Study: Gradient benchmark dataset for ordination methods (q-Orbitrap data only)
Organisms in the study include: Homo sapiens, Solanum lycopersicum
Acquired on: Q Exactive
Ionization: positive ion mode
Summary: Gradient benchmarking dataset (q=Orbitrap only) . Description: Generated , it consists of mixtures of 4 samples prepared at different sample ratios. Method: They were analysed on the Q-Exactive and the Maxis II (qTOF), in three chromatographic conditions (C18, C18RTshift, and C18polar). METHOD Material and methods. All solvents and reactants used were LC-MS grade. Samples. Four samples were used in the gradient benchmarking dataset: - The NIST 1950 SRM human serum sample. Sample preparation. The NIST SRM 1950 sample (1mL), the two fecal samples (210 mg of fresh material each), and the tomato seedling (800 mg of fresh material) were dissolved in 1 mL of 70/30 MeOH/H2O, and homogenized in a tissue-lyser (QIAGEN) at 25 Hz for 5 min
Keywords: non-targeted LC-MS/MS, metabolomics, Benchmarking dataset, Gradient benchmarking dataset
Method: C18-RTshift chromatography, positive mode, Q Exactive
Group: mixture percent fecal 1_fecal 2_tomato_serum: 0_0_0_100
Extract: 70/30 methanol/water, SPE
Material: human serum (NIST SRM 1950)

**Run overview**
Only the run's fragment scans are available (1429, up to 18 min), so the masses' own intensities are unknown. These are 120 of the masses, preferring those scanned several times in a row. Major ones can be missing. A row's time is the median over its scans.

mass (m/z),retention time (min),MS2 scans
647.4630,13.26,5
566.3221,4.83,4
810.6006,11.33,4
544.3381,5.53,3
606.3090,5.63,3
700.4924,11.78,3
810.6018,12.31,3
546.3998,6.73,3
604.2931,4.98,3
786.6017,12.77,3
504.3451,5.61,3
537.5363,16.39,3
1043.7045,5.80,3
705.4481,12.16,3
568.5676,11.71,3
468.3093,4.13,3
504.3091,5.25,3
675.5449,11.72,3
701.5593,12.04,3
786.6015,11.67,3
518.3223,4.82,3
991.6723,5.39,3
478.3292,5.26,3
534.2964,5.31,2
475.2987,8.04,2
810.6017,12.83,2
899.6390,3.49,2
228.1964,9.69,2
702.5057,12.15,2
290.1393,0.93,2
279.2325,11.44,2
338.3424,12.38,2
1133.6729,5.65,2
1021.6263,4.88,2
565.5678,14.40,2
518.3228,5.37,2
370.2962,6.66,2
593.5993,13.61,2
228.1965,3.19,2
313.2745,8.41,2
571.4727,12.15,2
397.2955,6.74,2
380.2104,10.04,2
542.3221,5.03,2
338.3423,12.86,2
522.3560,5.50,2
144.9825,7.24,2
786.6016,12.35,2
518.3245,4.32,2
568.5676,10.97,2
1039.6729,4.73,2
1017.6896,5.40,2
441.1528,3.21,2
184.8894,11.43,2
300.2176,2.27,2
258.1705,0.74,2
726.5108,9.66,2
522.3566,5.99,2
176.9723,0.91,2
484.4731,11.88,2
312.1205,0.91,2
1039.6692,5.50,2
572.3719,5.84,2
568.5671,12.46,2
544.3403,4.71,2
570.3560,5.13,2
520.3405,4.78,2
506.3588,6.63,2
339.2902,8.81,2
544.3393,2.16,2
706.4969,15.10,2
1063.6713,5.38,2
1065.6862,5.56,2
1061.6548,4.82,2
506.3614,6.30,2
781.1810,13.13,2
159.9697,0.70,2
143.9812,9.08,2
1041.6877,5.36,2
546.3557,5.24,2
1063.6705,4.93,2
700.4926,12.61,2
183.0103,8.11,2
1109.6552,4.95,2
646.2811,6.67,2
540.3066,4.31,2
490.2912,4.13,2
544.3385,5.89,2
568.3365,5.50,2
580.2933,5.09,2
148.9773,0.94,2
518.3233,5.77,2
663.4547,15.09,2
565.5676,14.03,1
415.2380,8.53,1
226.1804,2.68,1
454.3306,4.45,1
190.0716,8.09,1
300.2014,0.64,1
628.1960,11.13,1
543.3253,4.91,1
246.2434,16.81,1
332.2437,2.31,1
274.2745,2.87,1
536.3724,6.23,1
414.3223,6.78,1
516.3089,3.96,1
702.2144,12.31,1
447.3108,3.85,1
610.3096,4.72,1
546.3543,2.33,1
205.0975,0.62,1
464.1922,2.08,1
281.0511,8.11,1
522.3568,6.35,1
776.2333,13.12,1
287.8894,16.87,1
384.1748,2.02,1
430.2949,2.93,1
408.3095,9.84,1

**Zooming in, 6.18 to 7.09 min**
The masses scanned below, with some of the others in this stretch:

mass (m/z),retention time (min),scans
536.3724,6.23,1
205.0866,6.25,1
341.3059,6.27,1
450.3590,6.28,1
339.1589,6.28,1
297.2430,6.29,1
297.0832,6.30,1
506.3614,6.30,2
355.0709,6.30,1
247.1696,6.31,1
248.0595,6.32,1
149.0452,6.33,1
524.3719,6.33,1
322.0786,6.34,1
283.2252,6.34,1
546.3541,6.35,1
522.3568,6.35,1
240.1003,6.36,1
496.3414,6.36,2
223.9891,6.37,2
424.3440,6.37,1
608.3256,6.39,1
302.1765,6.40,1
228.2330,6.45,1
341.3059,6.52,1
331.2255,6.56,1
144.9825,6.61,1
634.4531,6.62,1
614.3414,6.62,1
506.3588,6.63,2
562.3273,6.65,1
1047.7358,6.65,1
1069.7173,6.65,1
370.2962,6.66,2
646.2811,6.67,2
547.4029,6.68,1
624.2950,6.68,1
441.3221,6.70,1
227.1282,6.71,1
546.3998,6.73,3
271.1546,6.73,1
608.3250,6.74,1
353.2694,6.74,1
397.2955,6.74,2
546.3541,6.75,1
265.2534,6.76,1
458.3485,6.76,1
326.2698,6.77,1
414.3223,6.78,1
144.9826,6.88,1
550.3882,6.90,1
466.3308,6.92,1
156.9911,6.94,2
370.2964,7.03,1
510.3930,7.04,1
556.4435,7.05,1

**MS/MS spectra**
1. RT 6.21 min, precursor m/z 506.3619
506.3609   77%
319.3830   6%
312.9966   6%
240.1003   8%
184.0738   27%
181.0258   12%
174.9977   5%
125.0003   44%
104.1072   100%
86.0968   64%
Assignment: Lipid LPC O-18:2 (C26H52NO6P, [M+H]+); chains and positions are not fixed.
Annotated peaks: 506.3609 = C26H53NO6P+ precursor; 240.1003 = C8H19NO5P+; 184.0738 = C5H15NO4P+; 181.0258 = C5H10O5P+; 125.0003 = C2H6O4P+; 104.1072 = C5H14NO+; 86.0968 = C5H12N+

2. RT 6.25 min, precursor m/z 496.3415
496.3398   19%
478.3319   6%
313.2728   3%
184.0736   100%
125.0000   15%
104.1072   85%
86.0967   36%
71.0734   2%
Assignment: lysophosphatidylcholine; LPC 16:0; C24H50NO7P; [M+H]+. The spectrum gives chain length, not branching or attachment site.
Annotated peaks: 496.3398 = C24H51NO7P+ precursor; 184.0736 = C5H15NO4P+; 125.0000 = C2H6O4P+; 104.1072 = C5H14NO+; 86.0967 = C5H12N+

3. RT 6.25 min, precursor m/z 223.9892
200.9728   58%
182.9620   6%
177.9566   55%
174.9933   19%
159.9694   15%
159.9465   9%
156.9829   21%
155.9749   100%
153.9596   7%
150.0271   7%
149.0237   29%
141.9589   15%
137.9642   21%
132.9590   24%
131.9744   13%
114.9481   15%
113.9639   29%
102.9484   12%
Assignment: Reads as inorganic or metal-containing ion.

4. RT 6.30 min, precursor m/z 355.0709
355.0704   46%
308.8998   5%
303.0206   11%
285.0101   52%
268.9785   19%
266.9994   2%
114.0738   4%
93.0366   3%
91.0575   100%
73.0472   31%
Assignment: Reads as siloxane background ion.

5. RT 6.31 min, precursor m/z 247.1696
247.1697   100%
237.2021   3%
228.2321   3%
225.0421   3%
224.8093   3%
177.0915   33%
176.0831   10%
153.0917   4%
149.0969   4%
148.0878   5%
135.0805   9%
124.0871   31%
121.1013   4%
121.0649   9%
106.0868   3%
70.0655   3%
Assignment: Ion formula C16H23O2+; adduct and structure open.
Annotated peaks: 247.1697 = C16H23O2+ precursor; 177.0915 = C11H13O2+; 176.0831 = C11H12O2+•; 153.0917 = C9H13O2+; 149.0969 = C10H13O+; 148.0878 = C10H12O+•; 135.0805 = C9H11O+; 121.1013 = C9H13+; 121.0649 = C8H9O+

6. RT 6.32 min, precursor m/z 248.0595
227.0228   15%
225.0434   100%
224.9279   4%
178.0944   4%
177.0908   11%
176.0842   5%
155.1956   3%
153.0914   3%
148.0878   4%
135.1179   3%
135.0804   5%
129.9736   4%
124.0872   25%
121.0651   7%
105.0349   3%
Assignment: Reads as siloxane background ion.

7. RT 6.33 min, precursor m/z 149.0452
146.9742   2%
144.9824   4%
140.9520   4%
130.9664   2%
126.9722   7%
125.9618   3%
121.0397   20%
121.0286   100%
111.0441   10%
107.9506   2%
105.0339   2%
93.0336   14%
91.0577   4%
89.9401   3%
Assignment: Low-mass fragments fit 111.0441 C6H7O2+, 93.0336 C6H5O+.

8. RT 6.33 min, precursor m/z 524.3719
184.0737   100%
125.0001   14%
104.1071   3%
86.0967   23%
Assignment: Fragments are those of a lysophosphatidylcholine. Mass fits LPC 18:0, C26H54NO7P, as [M+H]+. Branching and the place of the chain on the backbone are not determined.
Annotated peaks: 184.0737 = C5H15NO4P+; 125.0001 = C2H6O4P+; 86.0967 = C5H12N+

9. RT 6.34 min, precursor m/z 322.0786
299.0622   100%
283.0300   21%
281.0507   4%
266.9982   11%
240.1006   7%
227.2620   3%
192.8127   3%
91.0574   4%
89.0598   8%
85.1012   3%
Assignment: Reads as siloxane background ion.

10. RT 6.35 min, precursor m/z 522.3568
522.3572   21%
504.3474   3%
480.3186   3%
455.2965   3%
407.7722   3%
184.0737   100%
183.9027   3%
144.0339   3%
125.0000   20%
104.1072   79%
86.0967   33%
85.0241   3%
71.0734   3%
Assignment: Level 3: LPC 18:1 | C26H52NO7P | [M+H]+. Double-bond position and branching are not determined.
Annotated peaks: 522.3572 = C26H53NO7P+ precursor; 184.0737 = C5H15NO4P+; 125.0000 = C2H6O4P+; 104.1072 = C5H14NO+; 86.0967 = C5H12N+

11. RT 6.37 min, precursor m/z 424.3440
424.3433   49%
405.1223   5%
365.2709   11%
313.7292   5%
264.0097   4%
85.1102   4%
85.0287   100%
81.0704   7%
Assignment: Ion formula C25H46NO4+; adduct and structure open. Likely class: Fatty Acyls.
Annotated peaks: 424.3433 = C25H46NO4+ precursor; 85.0287 = C4H5O2+; 81.0704 = C6H9+

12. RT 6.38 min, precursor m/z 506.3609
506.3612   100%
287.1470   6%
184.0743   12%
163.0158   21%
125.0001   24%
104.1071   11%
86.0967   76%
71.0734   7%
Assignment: Ion formula C26H53NO6P+; adduct and structure open. Likely class: Glycerophospholipids.
Annotated peaks: 506.3612 = C26H53NO6P+ precursor; 184.0743 = C5H15NO4P+; 163.0158 = C5H8O4P+; 125.0001 = C2H6O4P+; 104.1071 = C5H14NO+; 86.0967 = C5H12N+

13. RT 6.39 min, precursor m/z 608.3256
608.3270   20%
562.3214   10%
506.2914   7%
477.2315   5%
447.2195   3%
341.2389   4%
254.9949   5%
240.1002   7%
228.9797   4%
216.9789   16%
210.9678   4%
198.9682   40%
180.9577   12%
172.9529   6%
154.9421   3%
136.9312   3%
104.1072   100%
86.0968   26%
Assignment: Low-mass fragments fit 104.1072 C5H14NO+, 86.0968 C5H12N+. Possible markers: 104.1072 (choline).

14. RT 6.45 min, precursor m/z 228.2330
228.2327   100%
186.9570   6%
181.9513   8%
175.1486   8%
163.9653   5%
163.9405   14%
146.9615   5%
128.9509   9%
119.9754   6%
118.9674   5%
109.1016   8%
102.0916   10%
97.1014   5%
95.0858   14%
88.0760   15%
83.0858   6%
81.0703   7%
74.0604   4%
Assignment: Tentative composition C14H30NO+.

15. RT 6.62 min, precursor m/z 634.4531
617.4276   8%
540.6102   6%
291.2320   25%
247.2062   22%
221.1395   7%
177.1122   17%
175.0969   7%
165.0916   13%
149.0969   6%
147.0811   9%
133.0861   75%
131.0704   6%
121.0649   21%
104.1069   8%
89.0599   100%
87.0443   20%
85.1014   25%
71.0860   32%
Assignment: Ion formula C33H64NO10+; adduct and structure open.
Annotated peaks: 617.4276 = C33H61O10+; 291.2320 = C19H31O2+; 247.2062 = C17H27O+; 221.1395 = C10H21O5+; 177.1122 = C8H17O4+; 175.0969 = C8H15O4+; 165.0916 = C10H13O2+; 149.0969 = C10H13O+; 147.0811 = C10H11O+; 133.0861 = C6H13O3+; 131.0704 = C6H11O3+; 121.0649 = C8H9O+; 89.0599 = C4H9O2+; 87.0443 = C4H7O2+; 85.1014 = C6H13+; 71.0860 = C5H11+

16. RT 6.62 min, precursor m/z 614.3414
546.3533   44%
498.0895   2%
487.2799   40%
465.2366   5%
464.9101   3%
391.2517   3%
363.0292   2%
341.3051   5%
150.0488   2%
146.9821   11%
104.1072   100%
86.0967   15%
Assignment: Low-mass fragments fit 104.1072 C5H14NO+, 86.0967 C5H12N+. Possible markers: 104.1072 (choline), 86.0967 (leucine or isoleucine immonium).

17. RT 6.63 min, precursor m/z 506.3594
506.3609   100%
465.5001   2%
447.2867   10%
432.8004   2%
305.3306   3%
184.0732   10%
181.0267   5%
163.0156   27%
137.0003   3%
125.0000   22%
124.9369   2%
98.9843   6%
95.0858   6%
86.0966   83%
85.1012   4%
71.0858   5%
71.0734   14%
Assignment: Ion formula C26H53NO6P+; adduct and structure open. Likely class: Glycerophospholipids.
Annotated peaks: 506.3609 = C26H53NO6P+ precursor; 447.2867 = C23H44O6P+; 184.0732 = C5H15NO4P+; 181.0267 = C5H10O5P+; 163.0156 = C5H8O4P+; 125.0000 = C2H6O4P+; 98.9843 = H4O4P+; 95.0858 = C7H11+; 86.0966 = C5H12N+; 85.1012 = C6H13+; 71.0858 = C5H11+

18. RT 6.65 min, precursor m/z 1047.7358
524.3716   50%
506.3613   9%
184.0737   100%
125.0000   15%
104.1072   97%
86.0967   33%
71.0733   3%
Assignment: Ion formula C52H109N2O14P2+; adduct and structure open. Likely class: Glycerophospholipids.
Annotated peaks: 506.3613 = C26H53NO6P+; 184.0737 = C5H15NO4P+; 125.0000 = C2H6O4P+; 104.1072 = C5H14NO+; 86.0967 = C5H12N+

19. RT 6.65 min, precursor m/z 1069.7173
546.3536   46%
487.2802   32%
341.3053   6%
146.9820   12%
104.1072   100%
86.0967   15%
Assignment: Ion formula C52H108N2NaO14P2+; adduct and structure open. Likely class: Glycerophospholipids.
Annotated peaks: 146.9820 = C2H5NaO4P+; 104.1072 = C5H14NO+; 86.0967 = C5H12N+

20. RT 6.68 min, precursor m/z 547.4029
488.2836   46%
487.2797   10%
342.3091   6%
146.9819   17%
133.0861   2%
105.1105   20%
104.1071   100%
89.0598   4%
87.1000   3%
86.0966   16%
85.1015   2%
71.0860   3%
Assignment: Low-mass fragments fit 104.1071 C5H14NO+, 86.0966 C5H12N+. Possible markers: 104.1071 (choline), 86.0966 (leucine or isoleucine immonium).

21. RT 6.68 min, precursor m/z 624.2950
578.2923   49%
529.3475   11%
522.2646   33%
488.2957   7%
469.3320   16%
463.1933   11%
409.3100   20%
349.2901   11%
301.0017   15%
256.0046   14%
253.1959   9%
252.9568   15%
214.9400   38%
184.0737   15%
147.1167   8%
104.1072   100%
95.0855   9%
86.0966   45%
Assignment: Low-mass fragments fit 147.1167 C11H15+, 104.1072 C5H14NO+, 95.0855 C7H11+, 86.0966 C5H12N+. Possible markers: 104.1072 (choline).

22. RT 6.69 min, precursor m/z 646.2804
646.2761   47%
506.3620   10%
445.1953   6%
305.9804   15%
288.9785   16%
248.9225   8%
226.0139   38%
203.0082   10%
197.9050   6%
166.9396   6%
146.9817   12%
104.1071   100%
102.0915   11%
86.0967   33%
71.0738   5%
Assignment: Low-mass fragments fit 104.1071 C5H14NO+, 102.0915 C5H12NO+, 86.0967 C5H12N+. Possible markers: 104.1071 (choline), 86.0967 (leucine or isoleucine immonium).

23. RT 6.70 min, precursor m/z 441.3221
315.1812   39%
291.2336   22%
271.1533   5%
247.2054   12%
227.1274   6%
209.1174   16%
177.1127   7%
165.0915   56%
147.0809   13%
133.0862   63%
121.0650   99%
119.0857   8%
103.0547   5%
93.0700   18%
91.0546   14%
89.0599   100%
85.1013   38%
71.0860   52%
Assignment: Ion C25H45O6+, likely [M+H]+ of C25H44O6; structure open. Likely class: Benzene and substituted derivatives.
Annotated peaks: 315.1812 = C16H27O6+; 247.2054 = C17H27O+; 227.1274 = C12H19O4+; 209.1174 = C12H17O3+; 165.0915 = C10H13O2+; 147.0809 = C10H11O+; 121.0650 = C8H9O+; 119.0857 = C9H11+; 103.0547 = C8H7+; 93.0700 = C7H9+; 91.0546 = C7H7+; 85.1013 = C6H13+; 71.0860 = C5H11+
Structure candidates for C25H44O6 [M+H]+, most likely first: CCCCCCC(C)(C)c1ccc(OCCOCCOCCOCCOCCO)cc1: 0.23; CCCCCCCCCc1ccc(OCCOCCOCCOCCOCCO)cc1: 0.22; other: 0.55

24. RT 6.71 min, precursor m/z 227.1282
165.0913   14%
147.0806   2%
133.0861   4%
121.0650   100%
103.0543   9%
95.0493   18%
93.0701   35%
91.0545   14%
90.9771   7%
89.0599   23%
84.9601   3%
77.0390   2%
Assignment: Ion formula C12H19O4+; adduct and structure open. Likely class: Phenol ethers.
Annotated peaks: 165.0913 = C10H13O2+; 121.0650 = C8H9O+; 103.0543 = C8H7+; 95.0493 = C6H7O+; 93.0701 = C7H9+; 91.0545 = C7H7+; 89.0599 = C4H9O2+

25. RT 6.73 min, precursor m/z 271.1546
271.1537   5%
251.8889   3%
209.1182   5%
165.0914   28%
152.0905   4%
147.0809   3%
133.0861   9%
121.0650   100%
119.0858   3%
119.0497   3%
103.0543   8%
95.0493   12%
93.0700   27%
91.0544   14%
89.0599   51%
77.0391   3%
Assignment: Ion formula C14H23O5+; adduct and structure open. Likely class: Phenol ethers.
Annotated peaks: 271.1537 = C14H23O5+ precursor; 209.1182 = C12H17O3+; 165.0914 = C10H13O2+; 133.0861 = C6H13O3+; 121.0650 = C8H9O+; 103.0543 = C8H7+; 95.0493 = C6H7O+; 93.0700 = C7H9+; 91.0544 = C7H7+; 89.0599 = C4H9O2+

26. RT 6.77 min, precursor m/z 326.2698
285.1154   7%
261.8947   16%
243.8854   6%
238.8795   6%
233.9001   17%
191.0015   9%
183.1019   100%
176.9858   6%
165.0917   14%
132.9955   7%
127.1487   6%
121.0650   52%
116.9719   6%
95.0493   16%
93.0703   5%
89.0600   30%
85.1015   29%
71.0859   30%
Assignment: Ion C19H36NO3+, likely [M+NH4]+ of C19H32O3; structure open.
Annotated peaks: 183.1019 = C10H15O3+; 165.0917 = C10H13O2+; 127.1487 = C9H19+; 121.0650 = C8H9O+; 95.0493 = C6H7O+; 93.0703 = C7H9+; 85.1015 = C6H13+; 71.0859 = C5H11+
Structure candidates for C19H32O3 [M+NH4]+, most likely first: 2-[2-[4-(2-methyloctan-2-yl)phenoxy]ethoxy]ethanol, CCCCCCC(C)(C)c1ccc(OCCOCCO)cc1: 0.13; 2-[2-[4-(3,6-dimethylheptan-3-yl)phenoxy]ethoxy]ethanol, CCC(C)(CCC(C)C)c1ccc(OCCOCCO)cc1: 0.05; 2-[2-(4-nonan-2-ylphenoxy)ethoxy]ethanol, CCCCCCCC(C)c1ccc(OCCOCCO)cc1: 0.04; other: 0.78

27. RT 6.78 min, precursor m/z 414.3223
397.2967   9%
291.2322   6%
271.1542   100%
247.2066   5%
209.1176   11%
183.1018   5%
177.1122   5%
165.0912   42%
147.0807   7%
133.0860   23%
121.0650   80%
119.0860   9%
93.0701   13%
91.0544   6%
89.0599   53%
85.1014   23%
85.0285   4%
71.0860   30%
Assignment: Ion C23H44NO5+, likely [M+NH4]+ of C23H40O5; structure open.
Annotated peaks: 397.2967 = C23H41O5+; 271.1542 = C14H23O5+; 209.1176 = C12H17O3+; 183.1018 = C10H15O3+; 165.0912 = C10H13O2+; 147.0807 = C10H11O+; 121.0650 = C8H9O+; 119.0860 = C9H11+; 93.0701 = C7H9+; 91.0544 = C7H7+; 85.1014 = C6H13+; 85.0285 = C4H5O2+; 71.0860 = C5H11+

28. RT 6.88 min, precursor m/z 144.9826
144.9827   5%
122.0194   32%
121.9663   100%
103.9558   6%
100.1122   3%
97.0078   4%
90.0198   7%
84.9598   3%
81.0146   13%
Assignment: Reads as inorganic or metal-containing ion.

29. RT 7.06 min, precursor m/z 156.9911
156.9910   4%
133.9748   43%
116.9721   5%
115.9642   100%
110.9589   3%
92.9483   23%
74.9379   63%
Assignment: Reads as inorganic or metal-containing ion.

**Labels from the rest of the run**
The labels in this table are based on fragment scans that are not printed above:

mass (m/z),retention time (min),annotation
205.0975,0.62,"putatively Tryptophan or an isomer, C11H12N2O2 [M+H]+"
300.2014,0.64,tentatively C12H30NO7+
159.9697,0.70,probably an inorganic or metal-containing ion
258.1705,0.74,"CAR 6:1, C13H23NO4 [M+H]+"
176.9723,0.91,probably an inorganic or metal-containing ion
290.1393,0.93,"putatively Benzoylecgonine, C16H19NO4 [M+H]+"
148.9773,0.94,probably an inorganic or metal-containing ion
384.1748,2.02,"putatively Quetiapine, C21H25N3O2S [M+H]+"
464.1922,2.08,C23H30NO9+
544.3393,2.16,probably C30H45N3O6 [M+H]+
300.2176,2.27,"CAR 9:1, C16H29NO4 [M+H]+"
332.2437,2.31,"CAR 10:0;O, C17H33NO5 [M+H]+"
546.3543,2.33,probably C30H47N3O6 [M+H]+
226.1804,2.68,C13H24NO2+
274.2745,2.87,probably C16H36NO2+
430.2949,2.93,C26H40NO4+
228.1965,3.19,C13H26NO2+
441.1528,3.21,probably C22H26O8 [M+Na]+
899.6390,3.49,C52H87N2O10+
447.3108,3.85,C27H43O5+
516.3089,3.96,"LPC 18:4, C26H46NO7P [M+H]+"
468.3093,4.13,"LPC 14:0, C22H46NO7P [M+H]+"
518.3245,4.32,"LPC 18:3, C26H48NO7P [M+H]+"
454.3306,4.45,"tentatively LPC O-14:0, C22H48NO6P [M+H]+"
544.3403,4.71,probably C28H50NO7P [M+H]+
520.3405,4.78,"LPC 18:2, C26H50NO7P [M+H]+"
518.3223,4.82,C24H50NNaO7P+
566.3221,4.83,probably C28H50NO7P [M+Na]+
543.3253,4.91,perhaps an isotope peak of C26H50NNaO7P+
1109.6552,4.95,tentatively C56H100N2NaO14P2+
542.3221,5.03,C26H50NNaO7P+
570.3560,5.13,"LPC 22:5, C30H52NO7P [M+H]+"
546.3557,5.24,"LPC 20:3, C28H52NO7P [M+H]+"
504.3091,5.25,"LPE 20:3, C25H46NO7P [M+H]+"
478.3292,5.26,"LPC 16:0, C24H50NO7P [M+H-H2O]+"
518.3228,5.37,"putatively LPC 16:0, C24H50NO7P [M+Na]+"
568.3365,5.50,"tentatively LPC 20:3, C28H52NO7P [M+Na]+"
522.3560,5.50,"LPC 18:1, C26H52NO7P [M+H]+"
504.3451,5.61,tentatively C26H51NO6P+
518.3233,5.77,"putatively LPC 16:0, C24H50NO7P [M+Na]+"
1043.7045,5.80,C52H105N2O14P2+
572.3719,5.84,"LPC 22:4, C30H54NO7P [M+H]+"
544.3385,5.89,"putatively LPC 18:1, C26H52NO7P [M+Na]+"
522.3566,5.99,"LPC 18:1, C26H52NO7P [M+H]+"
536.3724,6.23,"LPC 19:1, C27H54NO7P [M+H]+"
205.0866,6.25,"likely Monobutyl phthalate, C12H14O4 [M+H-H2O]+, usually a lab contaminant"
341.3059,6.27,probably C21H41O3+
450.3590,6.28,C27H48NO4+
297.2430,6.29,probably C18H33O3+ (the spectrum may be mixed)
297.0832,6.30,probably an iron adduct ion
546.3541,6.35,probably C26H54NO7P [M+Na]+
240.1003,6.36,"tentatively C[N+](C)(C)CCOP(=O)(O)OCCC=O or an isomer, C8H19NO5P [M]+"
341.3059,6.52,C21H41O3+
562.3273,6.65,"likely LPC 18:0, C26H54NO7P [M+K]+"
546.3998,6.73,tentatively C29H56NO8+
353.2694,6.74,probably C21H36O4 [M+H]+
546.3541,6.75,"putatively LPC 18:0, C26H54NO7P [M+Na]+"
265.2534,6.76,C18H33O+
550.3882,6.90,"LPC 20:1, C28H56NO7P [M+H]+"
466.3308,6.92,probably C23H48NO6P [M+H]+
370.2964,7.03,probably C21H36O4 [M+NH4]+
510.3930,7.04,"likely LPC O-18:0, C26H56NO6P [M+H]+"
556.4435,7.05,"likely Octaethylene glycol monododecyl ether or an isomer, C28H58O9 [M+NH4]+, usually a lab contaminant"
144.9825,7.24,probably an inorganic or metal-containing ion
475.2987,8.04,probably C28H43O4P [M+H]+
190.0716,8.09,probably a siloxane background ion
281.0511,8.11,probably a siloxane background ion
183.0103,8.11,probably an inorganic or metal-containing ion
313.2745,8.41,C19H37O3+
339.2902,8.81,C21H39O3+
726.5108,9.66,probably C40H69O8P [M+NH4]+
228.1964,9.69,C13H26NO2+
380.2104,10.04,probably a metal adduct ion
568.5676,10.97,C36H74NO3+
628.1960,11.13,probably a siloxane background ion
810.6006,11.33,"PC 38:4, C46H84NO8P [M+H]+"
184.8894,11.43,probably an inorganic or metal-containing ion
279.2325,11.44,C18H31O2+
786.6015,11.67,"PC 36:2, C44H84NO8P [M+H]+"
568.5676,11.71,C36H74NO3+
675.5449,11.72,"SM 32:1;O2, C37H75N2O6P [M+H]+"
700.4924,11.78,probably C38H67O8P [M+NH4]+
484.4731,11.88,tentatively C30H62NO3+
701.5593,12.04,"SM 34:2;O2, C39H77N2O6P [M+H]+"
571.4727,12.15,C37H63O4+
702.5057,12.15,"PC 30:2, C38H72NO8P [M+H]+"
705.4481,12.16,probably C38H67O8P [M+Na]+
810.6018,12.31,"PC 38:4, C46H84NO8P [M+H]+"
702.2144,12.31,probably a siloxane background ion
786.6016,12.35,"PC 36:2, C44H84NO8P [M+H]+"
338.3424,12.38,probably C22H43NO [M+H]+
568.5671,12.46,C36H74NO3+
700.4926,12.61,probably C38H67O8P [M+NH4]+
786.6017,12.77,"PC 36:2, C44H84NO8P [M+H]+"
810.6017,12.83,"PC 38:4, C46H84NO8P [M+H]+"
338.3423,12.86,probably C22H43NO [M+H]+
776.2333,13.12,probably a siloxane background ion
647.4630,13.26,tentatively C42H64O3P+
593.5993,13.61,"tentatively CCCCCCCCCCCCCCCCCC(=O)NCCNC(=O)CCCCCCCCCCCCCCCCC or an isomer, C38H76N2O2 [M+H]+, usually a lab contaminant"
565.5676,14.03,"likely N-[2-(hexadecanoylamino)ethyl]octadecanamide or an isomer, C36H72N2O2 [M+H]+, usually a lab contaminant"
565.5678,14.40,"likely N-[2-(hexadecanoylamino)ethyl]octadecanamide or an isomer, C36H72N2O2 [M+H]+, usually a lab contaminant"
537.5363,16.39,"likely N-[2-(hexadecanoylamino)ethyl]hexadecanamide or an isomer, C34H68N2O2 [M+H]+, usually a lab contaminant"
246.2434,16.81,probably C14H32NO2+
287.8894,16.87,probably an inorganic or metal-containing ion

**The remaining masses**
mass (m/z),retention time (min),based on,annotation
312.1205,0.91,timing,probably [M+Na]+ of the molecule that gives 290.1393 (putatively Benzoylecgonine)
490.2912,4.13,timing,probably [M+Na]+ of the molecule that gives 468.3093 (LPC 14:0)
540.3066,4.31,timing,probably [M+Na]+ of the molecule that gives 518.3245 (LPC 18:3)
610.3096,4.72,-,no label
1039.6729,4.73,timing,probably [2M+H]+ of the molecule that gives 520.3405 (LPC 18:2)
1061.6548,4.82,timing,probably [2M+Na]+ of the molecule that gives 520.3405 (LPC 18:2)
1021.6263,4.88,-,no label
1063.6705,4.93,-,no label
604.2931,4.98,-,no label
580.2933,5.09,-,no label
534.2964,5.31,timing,probably [M+K]+ of the molecule that gives 518.3228 (putatively LPC 16:0)
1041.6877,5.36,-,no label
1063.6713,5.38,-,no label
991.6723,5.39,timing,probably [2M+H]+ of the molecule that gives 518.3228 (putatively LPC 16:0)
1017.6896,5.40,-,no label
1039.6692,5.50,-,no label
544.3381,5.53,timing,probably [M+Na]+ of the molecule that gives 522.3560 (LPC 18:1)
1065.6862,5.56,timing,probably [2M+Na]+ of the molecule that gives 522.3560 (LPC 18:1)
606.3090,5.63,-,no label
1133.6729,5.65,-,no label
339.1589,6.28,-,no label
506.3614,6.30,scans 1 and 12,"LPC O-18:2, C26H52NO6P [M+H]+"
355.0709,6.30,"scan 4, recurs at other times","probably a siloxane background ion (perhaps background, or a peak's tail)"
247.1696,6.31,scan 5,C16H23O2+
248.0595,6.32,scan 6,probably a siloxane background ion
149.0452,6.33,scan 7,no label
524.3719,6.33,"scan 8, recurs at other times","LPC 18:0, C26H54NO7P [M+H]+ (perhaps background, or a peak's tail)"
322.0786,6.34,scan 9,probably a siloxane background ion
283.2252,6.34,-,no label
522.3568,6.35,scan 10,"LPC 18:1, C26H52NO7P [M+H]+"
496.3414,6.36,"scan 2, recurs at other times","LPC 16:0, C24H50NO7P [M+H]+ (perhaps background, or a peak's tail)"
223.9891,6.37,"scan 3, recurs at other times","probably an inorganic or metal-containing ion (perhaps background, or a peak's tail)"
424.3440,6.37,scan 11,C25H46NO4+
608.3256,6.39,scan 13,no label
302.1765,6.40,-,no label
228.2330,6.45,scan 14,tentatively C14H30NO+
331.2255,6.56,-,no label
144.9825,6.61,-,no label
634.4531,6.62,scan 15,C33H64NO10+
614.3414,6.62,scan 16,no label
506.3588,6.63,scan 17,C26H53NO6P+
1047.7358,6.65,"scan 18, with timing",probably [2M+H]+ of the molecule that gives 562.3273 (likely LPC 18:0)
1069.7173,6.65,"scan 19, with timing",probably [2M+Na]+ of the molecule that gives 562.3273 (likely LPC 18:0)
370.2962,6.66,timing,probably [M+NH4]+ of the molecule that gives 353.2694 (C21H36O4)
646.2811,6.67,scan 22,no label
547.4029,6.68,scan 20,no label
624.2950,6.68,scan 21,no label
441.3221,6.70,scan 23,probably C25H44O6 [M+H]+
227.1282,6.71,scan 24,C12H19O4+
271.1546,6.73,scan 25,C14H23O5+
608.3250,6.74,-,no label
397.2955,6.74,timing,probably [M+H]+ of the molecule that gives 414.3223 (C23H40O5)
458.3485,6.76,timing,probably [M+NH4]+ of the molecule that gives 441.3221 (C25H44O6)
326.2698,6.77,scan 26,probably C19H32O3 [M+NH4]+
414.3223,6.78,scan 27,probably C23H40O5 [M+NH4]+
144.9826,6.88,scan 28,probably an inorganic or metal-containing ion
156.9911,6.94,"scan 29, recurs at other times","probably an inorganic or metal-containing ion (perhaps background, or a peak's tail)"
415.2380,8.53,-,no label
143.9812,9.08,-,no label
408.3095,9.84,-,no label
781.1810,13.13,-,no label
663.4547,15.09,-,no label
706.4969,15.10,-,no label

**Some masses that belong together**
- At 0.93 min, 2 masses probably come from one molecule, putatively Benzoylecgonine (C16H19NO4): 290.1393 [M+H]+ and 312.1205 [M+Na]+.
- At 4.13 min, 2 masses probably come from one molecule, LPC 14:0 (C22H46NO7P): 468.3093 [M+H]+ and 490.2912 [M+Na]+.
- At 4.32 min, 2 masses probably come from one molecule, LPC 18:3 (C26H48NO7P): 518.3245 [M+H]+ and 540.3066 [M+Na]+.
- At 4.78 min, 3 masses probably come from one molecule, LPC 18:2 (C26H50NO7P): 520.3405 [M+H]+, 1039.6729 [2M+H]+ and 1061.6548 [2M+Na]+.
- At 5.37 min, 3 masses probably come from one molecule, putatively LPC 16:0 (C24H50NO7P): 518.3228 [M+Na]+, 534.2964 [M+K]+ and 991.6723 [2M+H]+.
- At 5.50 min, 3 masses probably come from one molecule, LPC 18:1 (C26H52NO7P): 522.3560 [M+H]+, 544.3381 [M+Na]+ and 1065.6862 [2M+Na]+.
- At 6.65 min, 3 masses probably come from one molecule, likely LPC 18:0 (C26H54NO7P): 562.3273 [M+K]+, 1047.7358 [2M+H]+ and 1069.7173 [2M+Na]+.
- At 6.70 min, 2 masses probably come from one molecule, C25H44O6: 441.3221 [M+H]+ and 458.3485 [M+NH4]+.
- At 6.74 min, 2 masses probably come from one molecule, C21H36O4: 353.2694 [M+H]+ and 370.2962 [M+NH4]+.
- At 6.78 min, 2 masses probably come from one molecule, C23H40O5: 414.3223 [M+NH4]+ and 397.2955 [M+H]+.